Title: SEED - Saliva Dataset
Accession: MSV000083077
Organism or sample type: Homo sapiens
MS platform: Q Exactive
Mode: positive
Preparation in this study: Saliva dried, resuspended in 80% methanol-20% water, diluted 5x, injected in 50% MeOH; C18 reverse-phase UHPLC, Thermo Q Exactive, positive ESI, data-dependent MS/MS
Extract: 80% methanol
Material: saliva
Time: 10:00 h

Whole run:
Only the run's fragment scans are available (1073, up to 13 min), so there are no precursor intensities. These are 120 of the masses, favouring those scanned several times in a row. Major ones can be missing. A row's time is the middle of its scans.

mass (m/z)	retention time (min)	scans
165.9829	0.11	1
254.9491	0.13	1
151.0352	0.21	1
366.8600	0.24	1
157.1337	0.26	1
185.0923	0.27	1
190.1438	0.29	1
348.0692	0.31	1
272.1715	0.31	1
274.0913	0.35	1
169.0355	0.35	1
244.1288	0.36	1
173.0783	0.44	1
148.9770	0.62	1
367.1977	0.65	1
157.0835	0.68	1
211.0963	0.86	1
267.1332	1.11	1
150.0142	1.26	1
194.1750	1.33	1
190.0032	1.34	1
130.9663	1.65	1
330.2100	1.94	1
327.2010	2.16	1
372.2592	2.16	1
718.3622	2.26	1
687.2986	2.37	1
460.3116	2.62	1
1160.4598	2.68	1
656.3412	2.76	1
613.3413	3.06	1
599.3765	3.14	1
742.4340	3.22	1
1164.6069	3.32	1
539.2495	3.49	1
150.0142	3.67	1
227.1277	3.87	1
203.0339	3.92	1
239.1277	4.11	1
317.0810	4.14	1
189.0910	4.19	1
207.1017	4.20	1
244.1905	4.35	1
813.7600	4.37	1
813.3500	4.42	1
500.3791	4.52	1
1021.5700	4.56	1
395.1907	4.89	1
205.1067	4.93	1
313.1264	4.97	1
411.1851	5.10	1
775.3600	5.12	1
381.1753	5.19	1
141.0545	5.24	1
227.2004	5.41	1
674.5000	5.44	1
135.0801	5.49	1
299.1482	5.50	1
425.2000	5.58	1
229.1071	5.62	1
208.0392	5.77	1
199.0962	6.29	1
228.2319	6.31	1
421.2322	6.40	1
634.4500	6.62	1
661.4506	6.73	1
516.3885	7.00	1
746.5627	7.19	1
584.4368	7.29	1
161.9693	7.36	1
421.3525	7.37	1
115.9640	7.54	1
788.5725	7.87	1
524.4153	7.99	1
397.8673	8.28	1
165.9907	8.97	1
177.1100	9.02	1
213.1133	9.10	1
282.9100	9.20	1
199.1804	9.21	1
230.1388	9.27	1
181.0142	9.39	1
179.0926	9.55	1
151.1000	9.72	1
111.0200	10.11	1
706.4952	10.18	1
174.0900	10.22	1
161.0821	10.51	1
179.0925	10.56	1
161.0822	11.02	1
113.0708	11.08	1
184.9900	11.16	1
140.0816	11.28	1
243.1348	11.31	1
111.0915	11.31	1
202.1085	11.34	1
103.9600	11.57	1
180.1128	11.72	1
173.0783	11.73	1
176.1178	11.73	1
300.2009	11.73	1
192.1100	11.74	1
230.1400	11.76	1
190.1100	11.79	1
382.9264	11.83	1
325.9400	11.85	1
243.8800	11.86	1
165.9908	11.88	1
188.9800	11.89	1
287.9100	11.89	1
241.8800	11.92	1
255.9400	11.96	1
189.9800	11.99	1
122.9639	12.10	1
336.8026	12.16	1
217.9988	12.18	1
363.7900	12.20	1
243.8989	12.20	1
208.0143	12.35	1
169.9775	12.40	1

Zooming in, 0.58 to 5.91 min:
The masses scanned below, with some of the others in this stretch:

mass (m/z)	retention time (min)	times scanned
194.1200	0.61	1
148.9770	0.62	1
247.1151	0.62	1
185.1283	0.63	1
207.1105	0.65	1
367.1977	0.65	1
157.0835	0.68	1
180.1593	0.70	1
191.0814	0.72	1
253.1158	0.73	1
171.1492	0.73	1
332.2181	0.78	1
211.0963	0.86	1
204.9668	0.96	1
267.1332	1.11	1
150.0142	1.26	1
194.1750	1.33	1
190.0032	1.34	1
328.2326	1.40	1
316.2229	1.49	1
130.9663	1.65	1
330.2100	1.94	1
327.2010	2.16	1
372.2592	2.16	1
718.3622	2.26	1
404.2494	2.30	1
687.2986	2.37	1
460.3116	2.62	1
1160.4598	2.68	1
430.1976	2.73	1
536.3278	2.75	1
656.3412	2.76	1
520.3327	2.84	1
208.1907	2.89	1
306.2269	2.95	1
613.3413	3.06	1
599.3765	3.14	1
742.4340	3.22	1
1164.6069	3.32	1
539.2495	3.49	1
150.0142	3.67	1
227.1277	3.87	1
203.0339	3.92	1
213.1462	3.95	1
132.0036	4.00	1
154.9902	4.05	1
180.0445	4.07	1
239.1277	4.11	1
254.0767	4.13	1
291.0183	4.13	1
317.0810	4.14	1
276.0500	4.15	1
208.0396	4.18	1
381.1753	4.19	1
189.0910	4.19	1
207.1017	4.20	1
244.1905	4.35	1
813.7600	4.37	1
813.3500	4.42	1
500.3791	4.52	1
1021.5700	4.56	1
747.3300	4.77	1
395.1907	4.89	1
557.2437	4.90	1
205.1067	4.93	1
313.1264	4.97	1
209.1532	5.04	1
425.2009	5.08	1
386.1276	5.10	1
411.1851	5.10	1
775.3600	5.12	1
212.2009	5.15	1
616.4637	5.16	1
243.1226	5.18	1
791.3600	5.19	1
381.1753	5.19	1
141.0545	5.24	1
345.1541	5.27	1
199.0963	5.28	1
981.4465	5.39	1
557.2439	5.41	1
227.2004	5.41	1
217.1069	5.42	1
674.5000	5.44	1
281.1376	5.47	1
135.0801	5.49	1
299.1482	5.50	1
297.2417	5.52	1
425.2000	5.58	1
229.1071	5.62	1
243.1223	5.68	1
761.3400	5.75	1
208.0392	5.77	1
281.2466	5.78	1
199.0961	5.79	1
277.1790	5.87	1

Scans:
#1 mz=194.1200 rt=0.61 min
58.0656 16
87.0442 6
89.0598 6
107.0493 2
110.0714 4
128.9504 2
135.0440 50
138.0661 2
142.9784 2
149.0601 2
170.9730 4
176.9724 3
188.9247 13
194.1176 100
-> Fragments: 135.0440 C8H7O2+, 87.0442 C4H7O2+, 58.0656 C3H8N+. Ion C11H16NO2+, likely [M+H]+ of C11H15NO2; structure open. Estimated probability 0.80.
Candidates for C11H15NO2 [M+H]+, with the chance of each: Butyl 4-aminobenzoate, CCCCOC(=O)c1ccc(N)cc1: 0.20; pentyl pyridine-4-carboxylate, CCCCCOC(=O)c1ccncc1: 0.04; none of these: 0.76

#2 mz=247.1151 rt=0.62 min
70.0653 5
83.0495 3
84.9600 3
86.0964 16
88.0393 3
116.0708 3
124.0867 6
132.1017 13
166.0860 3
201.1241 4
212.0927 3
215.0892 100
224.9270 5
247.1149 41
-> Precursor loses CH4O to 215.0892. By mass alone: 86.0964 C5H12N+. Possible markers: 86.0964 (leucine or isoleucine immonium). No confident formula. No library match.

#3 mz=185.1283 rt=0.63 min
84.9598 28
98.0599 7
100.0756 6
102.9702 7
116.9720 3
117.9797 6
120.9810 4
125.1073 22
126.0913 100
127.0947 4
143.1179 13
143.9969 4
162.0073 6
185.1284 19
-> Precursor loses C2H2O to 143.1179, C2H4O2 to 125.1073. Fragment formulas: 143.1179 C7H15N2O+, 126.0913 C7H12NO+, 125.1073 C7H13N2+, 98.0599 C5H8NO+. Tentatively N-[3-(2-oxopyrrolidin-1-yl)propyl]acetamide, CC(=O)NCCCN1CCCC1=O (C9H16N2O2, [M+H]+). Estimated probability 0.51.
Candidates for C9H16N2O2 [M+H]+, with the chance of each: N-[3-(2-oxopyrrolidin-1-yl)propyl]acetamide, CC(=O)NCCCN1CCCC1=O: 0.51; none of these: 0.49

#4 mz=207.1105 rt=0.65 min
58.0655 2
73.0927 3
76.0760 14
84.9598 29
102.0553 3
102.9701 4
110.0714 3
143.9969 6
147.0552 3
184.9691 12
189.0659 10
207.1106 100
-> Appears at about the same time as scan 3, and the two masses fit one molecule, C9H16N2O2, as [M+H]+ there and [M+Na]+ here. So this ion is probably C9H16N2NaO2+.

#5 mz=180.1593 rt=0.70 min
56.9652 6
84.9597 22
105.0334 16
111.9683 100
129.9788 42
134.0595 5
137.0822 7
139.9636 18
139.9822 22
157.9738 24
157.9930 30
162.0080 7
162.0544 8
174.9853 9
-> Likely inorganic or metal-containing ion. Estimated probability 0.80.

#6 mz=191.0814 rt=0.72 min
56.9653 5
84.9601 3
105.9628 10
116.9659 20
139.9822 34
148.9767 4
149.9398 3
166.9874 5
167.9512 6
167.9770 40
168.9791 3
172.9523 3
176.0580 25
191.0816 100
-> Ion formula probably C10H11N2O2+.

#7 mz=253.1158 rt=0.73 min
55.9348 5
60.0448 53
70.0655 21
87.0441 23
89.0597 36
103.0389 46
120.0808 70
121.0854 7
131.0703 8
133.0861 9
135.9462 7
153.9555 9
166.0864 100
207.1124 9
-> Fragments: 166.0864 C9H12NO2+, 120.0808 C8H10N+, 60.0448 C2H6NO+. Likely Ser-phe, NC(CO)C(=O)NC(Cc1ccccc1)C(=O)O or a close isomer (C12H16N2O4, [M+H]+). Estimated probability 0.78. Likely class: Carboxylic acids and derivatives.

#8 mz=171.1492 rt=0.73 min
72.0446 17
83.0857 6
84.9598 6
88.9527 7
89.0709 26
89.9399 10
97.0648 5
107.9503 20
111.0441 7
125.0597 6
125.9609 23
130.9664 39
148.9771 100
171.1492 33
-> Peaks explained: 97.0648 C6H9O+, 89.0709 C3H9N2O+, 83.0857 C6H11+, 72.0446 C3H6NO+. Ion formula probably C9H19N2O+. Much of the strong signal is not assigned to this ion.

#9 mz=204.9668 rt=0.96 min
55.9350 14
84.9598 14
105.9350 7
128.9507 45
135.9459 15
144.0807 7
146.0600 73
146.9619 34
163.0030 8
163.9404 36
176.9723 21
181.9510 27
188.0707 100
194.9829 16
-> Likely inorganic or metal-containing ion. Estimated probability 0.80.

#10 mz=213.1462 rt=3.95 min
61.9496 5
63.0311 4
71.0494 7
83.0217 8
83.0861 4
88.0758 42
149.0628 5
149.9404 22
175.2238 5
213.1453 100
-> Ion formula C10H22NaO3+; adduct and structure open. Another ion of the same compound would help confirm this.

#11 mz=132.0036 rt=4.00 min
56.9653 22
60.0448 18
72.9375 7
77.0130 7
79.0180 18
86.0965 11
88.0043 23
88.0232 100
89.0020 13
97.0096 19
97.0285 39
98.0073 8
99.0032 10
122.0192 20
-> No confident formula. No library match.

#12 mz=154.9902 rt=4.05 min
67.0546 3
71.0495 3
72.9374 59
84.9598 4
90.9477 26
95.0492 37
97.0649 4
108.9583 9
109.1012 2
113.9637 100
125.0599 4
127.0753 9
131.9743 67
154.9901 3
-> Likely inorganic or metal-containing ion. Estimated probability 0.80.

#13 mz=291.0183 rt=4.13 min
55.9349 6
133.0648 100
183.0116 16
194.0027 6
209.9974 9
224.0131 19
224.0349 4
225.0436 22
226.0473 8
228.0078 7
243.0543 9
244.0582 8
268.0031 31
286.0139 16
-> Probably not a sample metabolite as such: iron adduct ion, FeC13H12N2ONa+. Estimated probability 0.62.

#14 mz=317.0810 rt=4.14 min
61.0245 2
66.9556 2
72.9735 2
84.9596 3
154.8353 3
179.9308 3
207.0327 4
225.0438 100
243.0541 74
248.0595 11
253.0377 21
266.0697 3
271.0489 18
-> Likely siloxane background ion. Estimated probability 0.95.

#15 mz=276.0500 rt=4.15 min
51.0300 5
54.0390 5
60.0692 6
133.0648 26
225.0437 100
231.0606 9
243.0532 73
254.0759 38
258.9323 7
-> Likely siloxane background ion. Estimated probability 0.95.

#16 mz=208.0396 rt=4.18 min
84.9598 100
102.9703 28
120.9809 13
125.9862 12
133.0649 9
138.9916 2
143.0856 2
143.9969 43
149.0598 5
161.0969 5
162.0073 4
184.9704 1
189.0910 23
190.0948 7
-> Probably not a sample metabolite as such: calcium adduct ion, CaC7H10N3O2+. Estimated probability 0.80.

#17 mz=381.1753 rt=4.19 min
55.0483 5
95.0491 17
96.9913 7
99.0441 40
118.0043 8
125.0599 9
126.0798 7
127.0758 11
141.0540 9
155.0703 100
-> Fragment formulas: 155.0703 C8H11O3+, 99.0441 C5H7O2+. Ion C16H29O10+, likely [M+H]+ of C16H28O10; structure open. Estimated probability 0.87.

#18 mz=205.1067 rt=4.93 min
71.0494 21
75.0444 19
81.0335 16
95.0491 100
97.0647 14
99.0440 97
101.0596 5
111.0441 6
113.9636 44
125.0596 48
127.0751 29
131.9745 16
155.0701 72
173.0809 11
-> Fragments: 155.0701 C8H11O3+, 125.0596 C7H9O2+, 99.0440 C5H7O2+, 95.0491 C6H7O+. Ion formula C9H17O5+; adduct and structure open. Estimated probability 0.99.

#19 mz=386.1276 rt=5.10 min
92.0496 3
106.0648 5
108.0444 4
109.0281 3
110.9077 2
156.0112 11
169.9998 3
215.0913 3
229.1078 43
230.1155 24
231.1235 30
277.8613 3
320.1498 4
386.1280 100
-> Assigned ions: 231.1235 C12H15N4O+, 229.1078 C12H13N4O+, 156.0112 C6H6NO2S+, 108.0444 C6H6NO+, 106.0648 C7H8N+, 92.0496 C6H6N+. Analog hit: Sulfapyrazole | Cc1cc(NS(=O)(=O)c2ccc(N)cc2)n(-c2ccccc2)n1 | [M+H]+ | delta +57.0215 | +C2H3NO. Likely C18H19N5O3S, observed as [M+H]+. The link is tentative.

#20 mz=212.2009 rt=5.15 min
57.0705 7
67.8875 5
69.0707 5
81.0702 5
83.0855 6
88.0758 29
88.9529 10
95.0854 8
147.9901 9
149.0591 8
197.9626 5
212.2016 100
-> Peaks explained: 95.0854 C7H11+, 88.0758 C4H10NO+, 83.0855 C6H11+, 81.0702 C6H9+, 69.0707 C5H9+, 57.0705 C4H9+. Ion C13H26NO+, likely [M+H]+ of C13H25NO; structure open. Estimated probability 0.96.

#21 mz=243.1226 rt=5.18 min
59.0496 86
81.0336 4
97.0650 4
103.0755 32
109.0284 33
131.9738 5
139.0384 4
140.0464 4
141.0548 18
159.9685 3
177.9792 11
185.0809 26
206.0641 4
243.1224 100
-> Ion formula C12H19O5+; adduct and structure open. Estimated probability 0.99.

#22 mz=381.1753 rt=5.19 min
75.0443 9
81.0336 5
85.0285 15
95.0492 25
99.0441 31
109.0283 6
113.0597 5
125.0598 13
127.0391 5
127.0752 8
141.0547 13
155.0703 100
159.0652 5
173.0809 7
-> Peaks explained: 155.0703 C8H11O3+, 141.0547 C7H9O3+, 125.0598 C7H9O2+, 99.0441 C5H7O2+, 95.0492 C6H7O+, 85.0285 C4H5O2+. Ion formula C16H29O10+; adduct and structure open. Estimated probability 0.98.

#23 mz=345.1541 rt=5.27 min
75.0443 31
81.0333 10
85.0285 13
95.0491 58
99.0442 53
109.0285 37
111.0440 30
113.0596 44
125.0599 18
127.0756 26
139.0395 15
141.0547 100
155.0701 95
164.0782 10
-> Assigned ions: 155.0701 C8H11O3+, 141.0547 C7H9O3+, 113.0596 C6H9O2+, 109.0285 C6H5O2+, 99.0442 C5H7O2+, 95.0491 C6H7O+. Ion formula C16H25O8+; adduct and structure open. Estimated probability 0.93.

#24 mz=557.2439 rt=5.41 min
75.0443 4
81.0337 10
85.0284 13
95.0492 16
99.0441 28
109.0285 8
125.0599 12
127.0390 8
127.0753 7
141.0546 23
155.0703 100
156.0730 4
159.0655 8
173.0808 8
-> Assigned product ions: 155.0703 C8H11O3+, 141.0546 C7H9O3+, 99.0441 C5H7O2+. Ion formula C23H41O15+; adduct and structure open. Estimated probability 0.97.

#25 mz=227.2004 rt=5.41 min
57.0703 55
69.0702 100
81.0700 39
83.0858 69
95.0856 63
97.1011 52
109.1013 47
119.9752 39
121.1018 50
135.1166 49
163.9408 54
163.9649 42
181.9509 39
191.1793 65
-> Assigned ions: 83.0858 C6H11+, 69.0702 C5H9+. Ion formula C14H27O2+; adduct and structure open. Estimated probability 1.00.

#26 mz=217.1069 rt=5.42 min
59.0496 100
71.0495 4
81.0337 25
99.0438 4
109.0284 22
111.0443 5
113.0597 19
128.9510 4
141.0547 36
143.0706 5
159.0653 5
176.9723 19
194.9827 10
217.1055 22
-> Assigned product ions: 141.0547 C7H9O3+, 81.0337 C5H5O+, 59.0496 C3H7O+. Ion formula C10H17O5+; adduct and structure open. Estimated probability 0.93.

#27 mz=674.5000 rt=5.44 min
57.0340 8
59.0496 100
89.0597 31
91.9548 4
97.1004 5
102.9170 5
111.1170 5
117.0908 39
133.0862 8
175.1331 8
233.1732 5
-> Assigned product ions: 175.1331 C9H19O3+, 133.0862 C6H13O3+, 117.0908 C6H13O2+, 89.0597 C4H9O2+, 59.0496 C3H7O+, 57.0340 C3H5O+. [M+NH4]+ of C33H68O12: PPG (11), CC(O)COC(C)COC(C)COC(C)COC(C)COC(C)COC(C)COC(C)COC(C)COC(C)COC(C)CO. Estimated probability 0.91. Likely class: Organooxygen compounds.
Candidates for C33H68O12 [M+NH4]+, with the chance of each: PPG (11), CC(O)COC(C)COC(C)COC(C)COC(C)COC(C)COC(C)COC(C)COC(C)COC(C)COC(C)CO: 0.91; none of these: 0.09

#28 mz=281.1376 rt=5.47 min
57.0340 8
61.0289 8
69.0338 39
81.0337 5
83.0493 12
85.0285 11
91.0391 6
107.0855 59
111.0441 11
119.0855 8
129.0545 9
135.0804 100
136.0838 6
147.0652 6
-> Assigned product ions: 135.0804 C9H11O+, 107.0855 C8H11+, 69.0338 C4H5O+. Ion formula C15H21O5+; adduct and structure open. Estimated probability 1.00.
Candidates for C15H22O6 [M+H-H2O]+, with the chance of each: Cc1ccc(C2OC(CO)C(O)C(C(O)CO)O2)cc1C: 0.27; Cc1ccc(C2OCC(O)C(C(O)C(O)CO)O2)cc1C: 0.09; Cc1ccc(C2OCC(O)C(C(O)C(O)CO)O2)c(C)c1: 0.07; none of these: 0.57

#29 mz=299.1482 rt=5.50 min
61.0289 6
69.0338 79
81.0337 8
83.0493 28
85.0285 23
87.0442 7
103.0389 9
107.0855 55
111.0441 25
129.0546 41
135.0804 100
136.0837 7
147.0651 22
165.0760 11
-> Assigned product ions: 135.0804 C9H11O+, 107.0855 C8H11+, 69.0338 C4H5O+. Ion C15H23O6+, likely [M+H]+ of C15H22O6; structure open. Estimated probability 0.98.
Candidates for C15H22O6 [M+H]+, with the chance of each: Cc1ccc(C2OCC(O)C(C(O)C(O)CO)O2)cc1C: 0.14; Cc1ccc(C2OC(CO)C(O)C(C(O)CO)O2)cc1C: 0.11; Cc1ccc(C2OCC(O)C(C(O)C(O)CO)O2)c(C)c1: 0.05; none of these: 0.70

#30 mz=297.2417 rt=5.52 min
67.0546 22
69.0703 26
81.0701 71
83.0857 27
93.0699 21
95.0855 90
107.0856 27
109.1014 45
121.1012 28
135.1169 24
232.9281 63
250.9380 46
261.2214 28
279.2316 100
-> Assigned product ions: 279.2316 C18H31O2+, 95.0855 C7H11+. Ion formula C18H33O3+; adduct and structure open. Estimated probability 1.00.

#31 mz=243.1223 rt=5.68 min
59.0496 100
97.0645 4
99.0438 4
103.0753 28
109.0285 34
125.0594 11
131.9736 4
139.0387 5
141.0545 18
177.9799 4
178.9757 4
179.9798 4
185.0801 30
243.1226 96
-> Assigned ions: 109.0285 C6H5O2+, 59.0496 C3H7O+. Ion formula C12H19O5+; adduct and structure open. Estimated probability 0.99.

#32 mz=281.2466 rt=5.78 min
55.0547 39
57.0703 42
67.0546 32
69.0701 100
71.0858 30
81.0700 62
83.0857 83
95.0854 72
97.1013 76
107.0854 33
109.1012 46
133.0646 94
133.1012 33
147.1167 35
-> Peaks explained: 109.1012 C8H13+, 97.1013 C7H13+, 95.0854 C7H11+, 83.0857 C6H11+, 81.0700 C6H9+, 69.0701 C5H9+. Ion formula C18H33O2+; adduct and structure open. Estimated probability 1.00.

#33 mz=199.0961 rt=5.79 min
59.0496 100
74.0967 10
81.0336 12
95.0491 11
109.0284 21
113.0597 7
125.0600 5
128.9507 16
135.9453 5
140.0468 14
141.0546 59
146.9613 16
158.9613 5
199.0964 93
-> Assigned product ions: 141.0546 C7H9O3+, 113.0597 C6H9O2+, 109.0284 C6H5O2+, 95.0491 C6H7O+, 81.0336 C5H5O+, 59.0496 C3H7O+. Ion formula C10H15O4+; adduct and structure open. Estimated probability 0.99.

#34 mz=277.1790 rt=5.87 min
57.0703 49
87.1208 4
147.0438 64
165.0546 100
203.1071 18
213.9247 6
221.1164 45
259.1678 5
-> Fragment formulas: 259.1678 C17H23O2+, 221.1164 C13H17O3+, 203.1071 C13H15O2+, 165.0546 C9H9O3+, 147.0438 C9H7O2+, 57.0703 C4H9+. Ion formula C17H25O3+; adduct and structure open. Estimated probability 1.00.

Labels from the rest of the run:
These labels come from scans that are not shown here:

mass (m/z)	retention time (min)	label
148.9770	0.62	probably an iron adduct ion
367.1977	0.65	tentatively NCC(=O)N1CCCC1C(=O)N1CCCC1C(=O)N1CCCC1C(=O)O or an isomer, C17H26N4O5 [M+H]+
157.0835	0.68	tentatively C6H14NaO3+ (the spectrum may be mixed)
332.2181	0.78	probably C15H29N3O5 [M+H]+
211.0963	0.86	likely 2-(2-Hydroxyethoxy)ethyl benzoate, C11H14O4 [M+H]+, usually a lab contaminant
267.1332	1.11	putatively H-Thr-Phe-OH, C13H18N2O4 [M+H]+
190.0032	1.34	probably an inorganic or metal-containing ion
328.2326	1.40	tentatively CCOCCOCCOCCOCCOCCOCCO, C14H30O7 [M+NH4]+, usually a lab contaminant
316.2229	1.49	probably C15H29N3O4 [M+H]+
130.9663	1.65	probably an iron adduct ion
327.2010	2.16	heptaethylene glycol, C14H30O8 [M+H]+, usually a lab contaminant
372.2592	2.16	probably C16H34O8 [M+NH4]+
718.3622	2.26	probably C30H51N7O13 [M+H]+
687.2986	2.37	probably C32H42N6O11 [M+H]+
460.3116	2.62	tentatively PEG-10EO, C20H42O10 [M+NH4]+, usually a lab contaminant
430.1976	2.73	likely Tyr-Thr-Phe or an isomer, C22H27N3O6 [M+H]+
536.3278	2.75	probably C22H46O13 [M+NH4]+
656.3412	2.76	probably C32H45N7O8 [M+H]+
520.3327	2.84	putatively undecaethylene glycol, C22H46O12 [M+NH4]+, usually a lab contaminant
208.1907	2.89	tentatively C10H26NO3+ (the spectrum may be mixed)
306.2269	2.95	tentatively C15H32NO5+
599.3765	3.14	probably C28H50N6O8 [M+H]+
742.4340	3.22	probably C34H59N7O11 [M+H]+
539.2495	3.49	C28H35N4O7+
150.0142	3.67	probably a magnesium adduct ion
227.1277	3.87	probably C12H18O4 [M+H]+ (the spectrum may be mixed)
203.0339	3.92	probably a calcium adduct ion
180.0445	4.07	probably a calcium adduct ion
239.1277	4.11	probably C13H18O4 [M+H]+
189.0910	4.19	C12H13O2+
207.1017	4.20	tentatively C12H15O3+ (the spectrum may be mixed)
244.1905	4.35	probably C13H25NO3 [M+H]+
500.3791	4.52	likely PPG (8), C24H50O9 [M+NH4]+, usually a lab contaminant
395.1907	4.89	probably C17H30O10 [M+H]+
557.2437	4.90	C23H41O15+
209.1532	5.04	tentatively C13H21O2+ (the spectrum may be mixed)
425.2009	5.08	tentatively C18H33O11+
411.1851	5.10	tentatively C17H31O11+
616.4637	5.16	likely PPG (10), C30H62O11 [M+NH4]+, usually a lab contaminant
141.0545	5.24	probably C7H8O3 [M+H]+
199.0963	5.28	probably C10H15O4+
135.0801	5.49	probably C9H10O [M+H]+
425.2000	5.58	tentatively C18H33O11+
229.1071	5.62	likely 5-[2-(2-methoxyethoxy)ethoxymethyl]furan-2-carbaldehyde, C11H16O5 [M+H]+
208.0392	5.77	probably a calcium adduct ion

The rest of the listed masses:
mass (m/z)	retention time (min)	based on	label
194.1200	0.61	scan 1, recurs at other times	probably C11H15NO2 [M+H]+ (perhaps background, or a peak's tail)
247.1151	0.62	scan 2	no label
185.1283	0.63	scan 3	tentatively N-[3-(2-oxopyrrolidin-1-yl)propyl]acetamide, C9H16N2O2 [M+H]+
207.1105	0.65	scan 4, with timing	probably [M+Na]+ of the molecule that gives 185.1283 (tentatively N-[3-(2-oxopyrrolidin-1-yl)propyl]acetamide)
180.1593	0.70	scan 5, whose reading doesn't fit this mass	no label
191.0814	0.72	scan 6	tentatively C10H11N2O2+
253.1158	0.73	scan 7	likely Ser-phe or an isomer, C12H16N2O4 [M+H]+
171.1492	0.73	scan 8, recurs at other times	tentatively C9H19N2O+ (the spectrum may be mixed) (perhaps background, or a peak's tail)
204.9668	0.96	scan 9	probably an inorganic or metal-containing ion
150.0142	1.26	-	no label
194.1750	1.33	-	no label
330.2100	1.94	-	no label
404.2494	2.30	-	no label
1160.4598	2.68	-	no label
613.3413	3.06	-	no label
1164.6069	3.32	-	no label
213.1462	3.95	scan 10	probably C10H22NaO3+
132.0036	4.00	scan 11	no label
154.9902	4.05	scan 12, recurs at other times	probably an inorganic or metal-containing ion (perhaps background, or a peak's tail)
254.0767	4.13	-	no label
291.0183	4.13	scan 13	probably an iron adduct ion
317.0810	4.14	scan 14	probably a siloxane background ion
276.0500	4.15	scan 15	probably a siloxane background ion
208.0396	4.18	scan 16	probably a calcium adduct ion
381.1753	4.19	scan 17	probably C16H28O10 [M+H]+
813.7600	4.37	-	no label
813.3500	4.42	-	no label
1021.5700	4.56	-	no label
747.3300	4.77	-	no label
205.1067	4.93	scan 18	C9H17O5+
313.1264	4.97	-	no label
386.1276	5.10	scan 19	probably C18H19N5O3S [M+H]+
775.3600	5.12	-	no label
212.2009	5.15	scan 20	probably C13H25NO [M+H]+
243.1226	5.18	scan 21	C12H19O5+
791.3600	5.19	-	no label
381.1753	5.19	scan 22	C16H29O10+
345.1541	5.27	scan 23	C16H25O8+
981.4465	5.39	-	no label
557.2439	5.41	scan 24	C23H41O15+
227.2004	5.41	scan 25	C14H27O2+
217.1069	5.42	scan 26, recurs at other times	C10H17O5+ (perhaps background, or a peak's tail)
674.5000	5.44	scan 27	PPG (11), C33H68O12 [M+NH4]+, usually a lab contaminant
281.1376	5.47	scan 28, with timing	probably [M+H-H2O]+ of the molecule that gives 299.1482 (C15H22O6)
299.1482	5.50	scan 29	probably C15H22O6 [M+H]+
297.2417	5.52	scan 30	C18H33O3+
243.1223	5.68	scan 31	C12H19O5+
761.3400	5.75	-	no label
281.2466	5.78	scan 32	C18H33O2+
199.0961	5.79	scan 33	C10H15O4+
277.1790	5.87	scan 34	C17H25O3+

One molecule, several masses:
- At 0.63 min, 2 masses probably come from one molecule, tentatively N-[3-(2-oxopyrrolidin-1-yl)propyl]acetamide (C9H16N2O2): 185.1283 [M+H]+ and 207.1105 [M+Na]+.
- At 5.50 min, 2 masses probably come from one molecule, C15H22O6: 299.1482 [M+H]+ and 281.1376 [M+H-H2O]+.